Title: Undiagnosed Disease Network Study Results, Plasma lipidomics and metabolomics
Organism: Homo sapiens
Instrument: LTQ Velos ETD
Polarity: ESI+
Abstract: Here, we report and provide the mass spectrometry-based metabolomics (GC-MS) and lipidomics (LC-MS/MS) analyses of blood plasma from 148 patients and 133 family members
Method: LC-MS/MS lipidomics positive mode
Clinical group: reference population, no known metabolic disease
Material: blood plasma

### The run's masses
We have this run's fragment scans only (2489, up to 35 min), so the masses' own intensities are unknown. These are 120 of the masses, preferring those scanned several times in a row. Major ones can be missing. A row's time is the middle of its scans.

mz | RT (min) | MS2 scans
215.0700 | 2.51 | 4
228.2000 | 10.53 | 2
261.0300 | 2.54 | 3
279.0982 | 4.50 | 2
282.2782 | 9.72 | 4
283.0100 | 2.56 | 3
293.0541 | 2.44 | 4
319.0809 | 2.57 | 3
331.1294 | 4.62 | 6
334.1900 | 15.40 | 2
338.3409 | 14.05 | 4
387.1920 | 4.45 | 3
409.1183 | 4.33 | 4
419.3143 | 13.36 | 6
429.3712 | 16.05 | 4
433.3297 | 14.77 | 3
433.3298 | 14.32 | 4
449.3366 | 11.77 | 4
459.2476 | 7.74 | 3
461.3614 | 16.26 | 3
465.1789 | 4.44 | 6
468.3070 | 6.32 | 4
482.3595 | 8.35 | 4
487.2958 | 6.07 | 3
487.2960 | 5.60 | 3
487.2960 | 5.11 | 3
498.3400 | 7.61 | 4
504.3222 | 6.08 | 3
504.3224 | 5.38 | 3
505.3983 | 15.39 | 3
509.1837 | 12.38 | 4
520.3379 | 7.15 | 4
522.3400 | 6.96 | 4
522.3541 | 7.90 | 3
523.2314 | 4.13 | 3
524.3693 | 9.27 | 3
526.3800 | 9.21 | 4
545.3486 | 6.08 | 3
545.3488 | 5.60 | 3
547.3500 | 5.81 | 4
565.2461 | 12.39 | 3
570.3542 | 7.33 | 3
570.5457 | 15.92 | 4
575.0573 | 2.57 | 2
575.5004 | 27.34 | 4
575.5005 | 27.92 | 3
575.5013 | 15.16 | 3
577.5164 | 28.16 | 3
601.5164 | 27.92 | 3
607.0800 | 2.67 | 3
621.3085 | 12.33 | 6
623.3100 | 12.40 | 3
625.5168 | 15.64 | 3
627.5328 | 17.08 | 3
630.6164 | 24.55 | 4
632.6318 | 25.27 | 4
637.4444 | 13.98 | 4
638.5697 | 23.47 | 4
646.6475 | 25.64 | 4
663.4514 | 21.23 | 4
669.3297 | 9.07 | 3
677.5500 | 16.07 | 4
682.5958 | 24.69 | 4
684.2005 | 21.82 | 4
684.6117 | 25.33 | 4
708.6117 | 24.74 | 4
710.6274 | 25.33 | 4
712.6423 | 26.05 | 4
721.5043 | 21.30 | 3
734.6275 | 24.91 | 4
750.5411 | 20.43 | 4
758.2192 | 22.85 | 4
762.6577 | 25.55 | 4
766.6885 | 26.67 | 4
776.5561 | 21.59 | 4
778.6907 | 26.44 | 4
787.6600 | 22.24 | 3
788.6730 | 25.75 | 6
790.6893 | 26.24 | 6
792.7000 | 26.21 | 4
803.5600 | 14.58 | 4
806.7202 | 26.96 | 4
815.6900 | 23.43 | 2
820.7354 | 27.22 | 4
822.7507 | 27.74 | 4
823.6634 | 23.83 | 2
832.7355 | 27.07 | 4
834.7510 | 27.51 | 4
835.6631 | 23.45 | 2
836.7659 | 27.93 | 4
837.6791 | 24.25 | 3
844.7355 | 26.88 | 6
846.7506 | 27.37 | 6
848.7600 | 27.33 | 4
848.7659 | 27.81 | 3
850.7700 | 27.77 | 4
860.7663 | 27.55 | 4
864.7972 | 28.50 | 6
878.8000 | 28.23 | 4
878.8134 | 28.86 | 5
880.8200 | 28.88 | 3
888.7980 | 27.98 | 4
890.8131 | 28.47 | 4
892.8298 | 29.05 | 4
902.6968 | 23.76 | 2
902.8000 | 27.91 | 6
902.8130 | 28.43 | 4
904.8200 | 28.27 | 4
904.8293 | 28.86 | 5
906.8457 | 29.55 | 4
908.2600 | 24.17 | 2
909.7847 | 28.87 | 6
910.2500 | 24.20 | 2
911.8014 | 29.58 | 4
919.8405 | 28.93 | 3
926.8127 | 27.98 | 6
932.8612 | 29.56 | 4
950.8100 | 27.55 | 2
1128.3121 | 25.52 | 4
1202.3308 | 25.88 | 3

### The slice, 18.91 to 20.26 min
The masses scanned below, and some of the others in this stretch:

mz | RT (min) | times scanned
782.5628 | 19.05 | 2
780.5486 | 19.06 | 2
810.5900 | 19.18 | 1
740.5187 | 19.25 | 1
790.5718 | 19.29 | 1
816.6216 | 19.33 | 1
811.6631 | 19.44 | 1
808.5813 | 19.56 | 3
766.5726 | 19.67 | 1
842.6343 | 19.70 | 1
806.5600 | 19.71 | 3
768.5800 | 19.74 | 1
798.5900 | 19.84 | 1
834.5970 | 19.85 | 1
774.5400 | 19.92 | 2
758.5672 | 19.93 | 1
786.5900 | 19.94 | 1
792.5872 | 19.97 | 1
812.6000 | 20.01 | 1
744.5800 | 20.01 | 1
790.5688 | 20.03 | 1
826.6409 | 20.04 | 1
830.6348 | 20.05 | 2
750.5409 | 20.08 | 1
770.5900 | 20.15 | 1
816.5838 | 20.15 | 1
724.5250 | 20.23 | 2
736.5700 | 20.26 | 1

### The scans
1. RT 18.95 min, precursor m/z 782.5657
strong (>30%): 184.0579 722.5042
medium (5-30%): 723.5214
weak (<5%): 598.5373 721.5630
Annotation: Best ion formula, uncertain: C44H81NO8P+. A better scan would help confirm this.

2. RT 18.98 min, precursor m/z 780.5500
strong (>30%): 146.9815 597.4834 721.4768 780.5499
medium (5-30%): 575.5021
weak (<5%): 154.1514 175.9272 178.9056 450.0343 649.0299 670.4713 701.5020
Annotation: Ion C42H80NNaO8P+, likely [M+Na]+ of C42H80NO8P; structure open.
Annotated peaks:
  146.9815 C2H5NaO4P+
  575.5021 C37H67O4+
  721.4768 C39H71NaO8P+
  780.5499 precursor

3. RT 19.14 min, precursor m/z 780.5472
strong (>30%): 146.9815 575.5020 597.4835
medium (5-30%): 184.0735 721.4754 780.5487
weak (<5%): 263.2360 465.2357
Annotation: Ion C42H80NNaO8P+, likely [M+Na]+ of C42H80NO8P; structure open.
Annotated peaks:
  146.9815 C2H5NaO4P+
  465.2357 C23H39NaO6P+
  721.4754 C39H71NaO8P+
  780.5487 precursor

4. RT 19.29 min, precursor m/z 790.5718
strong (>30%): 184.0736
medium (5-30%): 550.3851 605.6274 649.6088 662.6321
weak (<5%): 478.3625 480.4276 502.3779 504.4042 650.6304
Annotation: Lipid: PC O-38:7 (C46H80NO7P, [M+H]+). Sum composition; the individual chains are not resolved.
Annotated peaks:
  184.0736 C5H15NO4P+
  550.3851 C28H57NO7P+

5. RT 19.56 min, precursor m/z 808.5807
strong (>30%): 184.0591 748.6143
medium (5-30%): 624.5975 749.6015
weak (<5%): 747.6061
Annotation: Best ion formula, uncertain: C46H83NO8P+. A better scan would help confirm this.
Annotated peaks:
  184.0591 C8H10NO4+

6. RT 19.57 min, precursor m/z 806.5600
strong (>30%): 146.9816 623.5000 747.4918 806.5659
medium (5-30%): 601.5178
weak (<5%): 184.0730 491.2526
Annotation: Likely the lipid PC 36:3 (C44H82NO8P, [M+Na]+).
Annotated peaks:
  146.9816 C2H5NaO4P+
  601.5178 C39H69O4+
  747.4918 C41H73NaO8P+
  806.5659 precursor

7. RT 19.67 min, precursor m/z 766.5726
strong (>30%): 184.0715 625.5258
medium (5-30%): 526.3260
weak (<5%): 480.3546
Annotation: Composition C44H81NO7P+; not identified further.

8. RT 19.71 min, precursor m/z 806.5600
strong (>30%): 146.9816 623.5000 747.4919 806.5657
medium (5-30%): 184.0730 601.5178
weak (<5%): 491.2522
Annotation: Likely the lipid PC 36:3 (C44H82NO8P, [M+Na]+).
Annotated peaks:
  146.9816 C2H5NaO4P+
  601.5178 C39H69O4+
  747.4919 C41H73NaO8P+
  806.5657 precursor

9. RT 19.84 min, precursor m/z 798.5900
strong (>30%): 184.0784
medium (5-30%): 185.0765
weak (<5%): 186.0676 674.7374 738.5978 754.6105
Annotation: Best ion formula, uncertain: C45H83NO8P+. The selected precursor is its M+2 isotope peak.

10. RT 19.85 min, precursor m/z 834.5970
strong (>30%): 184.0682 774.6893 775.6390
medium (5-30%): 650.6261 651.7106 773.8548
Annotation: Best ion formula, uncertain: C48H85NO8P+. A better scan would help confirm this. Some main peaks are unassigned, so the spectrum may be mixed.

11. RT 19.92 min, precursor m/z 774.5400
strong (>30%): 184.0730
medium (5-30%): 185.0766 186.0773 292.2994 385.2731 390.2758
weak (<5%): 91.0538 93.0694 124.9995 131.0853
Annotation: Composition C45H77NO7P+; not identified further.
Annotated peaks:
  184.0730 C5H15NO4P+
  292.2994 C20H38N+
  385.2731 C25H37O3+
  390.2758 C20H41NO4P+

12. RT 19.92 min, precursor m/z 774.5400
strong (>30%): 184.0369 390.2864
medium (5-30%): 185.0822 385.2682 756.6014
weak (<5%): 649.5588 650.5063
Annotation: Composition C45H77NO7P+; not identified further. A better scan would help confirm this.

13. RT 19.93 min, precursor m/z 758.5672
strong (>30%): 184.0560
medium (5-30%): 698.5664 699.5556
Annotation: Best ion formula, uncertain: C42H81NO8P+. A better scan would help confirm this.

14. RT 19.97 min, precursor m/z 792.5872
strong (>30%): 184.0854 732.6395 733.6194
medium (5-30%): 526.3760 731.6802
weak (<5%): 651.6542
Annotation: Best ion formula, uncertain: C46H83NO7P+. A better scan would help confirm this.

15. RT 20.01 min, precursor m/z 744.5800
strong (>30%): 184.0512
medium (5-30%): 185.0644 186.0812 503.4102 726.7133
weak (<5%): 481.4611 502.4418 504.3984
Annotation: A weak lead: PC O-34:3, C42H80NO7P, [M+H]+. The selected precursor is its M+2 isotope peak.

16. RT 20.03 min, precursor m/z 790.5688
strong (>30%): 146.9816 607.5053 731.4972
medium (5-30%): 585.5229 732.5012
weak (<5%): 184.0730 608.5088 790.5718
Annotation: Ion C44H82NNaO7P+, likely [M+Na]+ of C44H82NO7P; structure open. Class: Glycerophospholipids.
Annotated peaks:
  146.9816 C2H5NaO4P+
  585.5229 C39H69O3+
  731.4972 C41H73NaO7P+
  790.5718 precursor

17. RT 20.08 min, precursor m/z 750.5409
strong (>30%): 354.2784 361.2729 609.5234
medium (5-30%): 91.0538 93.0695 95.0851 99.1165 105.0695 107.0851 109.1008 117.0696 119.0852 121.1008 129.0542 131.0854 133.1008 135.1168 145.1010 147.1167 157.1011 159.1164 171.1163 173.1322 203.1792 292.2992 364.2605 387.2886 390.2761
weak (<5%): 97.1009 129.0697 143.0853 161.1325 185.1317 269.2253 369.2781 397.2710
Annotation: Ion C43H77NO7P+, likely [M+H]+ of C43H76NO7P; structure open. Class: Glycerophospholipids.
Annotated peaks:
  91.0538 C7H7+
  93.0695 C7H9+
  95.0851 C7H11+
  97.1009 C7H13+
  99.1165 C7H15+
  105.0695 C8H9+
  107.0851 C8H11+
  109.1008 C8H13+
  117.0696 C9H9+
  119.0852 C9H11+
  121.1008 C9H13+
  129.0542 C6H9O3+
  129.0697 C10H9+
  131.0854 C10H11+
  133.1008 C10H13+
  135.1168 C10H15+
  143.0853 C11H11+
  145.1010 C11H13+
  147.1167 C11H15+
  157.1011 C12H13+
  159.1164 C12H15+
  161.1325 C12H17+
  171.1163 C13H15+
  173.1322 C13H17+
  185.1317 C14H17+
  203.1792 C15H23+
  269.2253 C20H29+
  292.2992 C20H38N+
  354.2784 C24H36NO+
  361.2729 C23H37O3+
  364.2605 C18H39NO4P+
  369.2781 C25H37O2+
  387.2886 C25H39O3+
  390.2761 C20H41NO4P+
  397.2710 C19H42O6P+
  609.5234 C41H69O3+

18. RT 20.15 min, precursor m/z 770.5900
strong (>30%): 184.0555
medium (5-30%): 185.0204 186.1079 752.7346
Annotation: Best ion formula, uncertain: C47H80NO7+. A better scan would help confirm this. Some main peaks are unassigned, so the spectrum may be mixed.

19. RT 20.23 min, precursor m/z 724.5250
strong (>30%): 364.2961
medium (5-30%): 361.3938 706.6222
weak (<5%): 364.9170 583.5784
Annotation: Likely the lipid PE 36:3 (C41H76NO8P, [M+H-H2O]+).
Annotated peaks:
  364.2961 C19H43NO3P+

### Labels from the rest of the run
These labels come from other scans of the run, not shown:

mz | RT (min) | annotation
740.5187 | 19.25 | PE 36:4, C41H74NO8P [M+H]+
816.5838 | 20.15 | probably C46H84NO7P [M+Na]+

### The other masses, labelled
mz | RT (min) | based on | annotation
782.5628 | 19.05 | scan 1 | tentatively C44H81NO8P+
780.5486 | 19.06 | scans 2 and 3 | probably C42H80NO8P [M+Na]+
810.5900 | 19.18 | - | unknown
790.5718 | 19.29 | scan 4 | PC O-38:7, C46H80NO7P [M+H]+
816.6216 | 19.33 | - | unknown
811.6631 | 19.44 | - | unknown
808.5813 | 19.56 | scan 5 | tentatively C46H83NO8P+
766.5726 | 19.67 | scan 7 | probably C44H81NO7P+
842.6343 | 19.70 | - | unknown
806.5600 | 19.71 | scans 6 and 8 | likely PC 36:3, C44H82NO8P [M+Na]+
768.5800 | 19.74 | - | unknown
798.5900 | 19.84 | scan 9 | perhaps an isotope peak of C45H83NO8P+
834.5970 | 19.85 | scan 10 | tentatively C48H85NO8P+ (the spectrum may be mixed)
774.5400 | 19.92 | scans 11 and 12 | C45H77NO7P+
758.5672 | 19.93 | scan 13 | tentatively C42H81NO8P+
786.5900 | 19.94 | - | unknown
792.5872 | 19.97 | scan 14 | tentatively C46H83NO7P+
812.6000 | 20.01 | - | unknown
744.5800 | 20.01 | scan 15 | perhaps an isotope peak of C42H81NO7P+
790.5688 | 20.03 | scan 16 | probably C44H82NO7P [M+Na]+
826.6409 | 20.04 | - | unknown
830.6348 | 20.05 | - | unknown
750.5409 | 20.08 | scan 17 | probably C43H76NO7P [M+H]+
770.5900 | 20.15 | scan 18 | tentatively C47H80NO7+ (the spectrum may be mixed)
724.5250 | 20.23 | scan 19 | likely PE 36:3, C41H76NO8P [M+H-H2O]+
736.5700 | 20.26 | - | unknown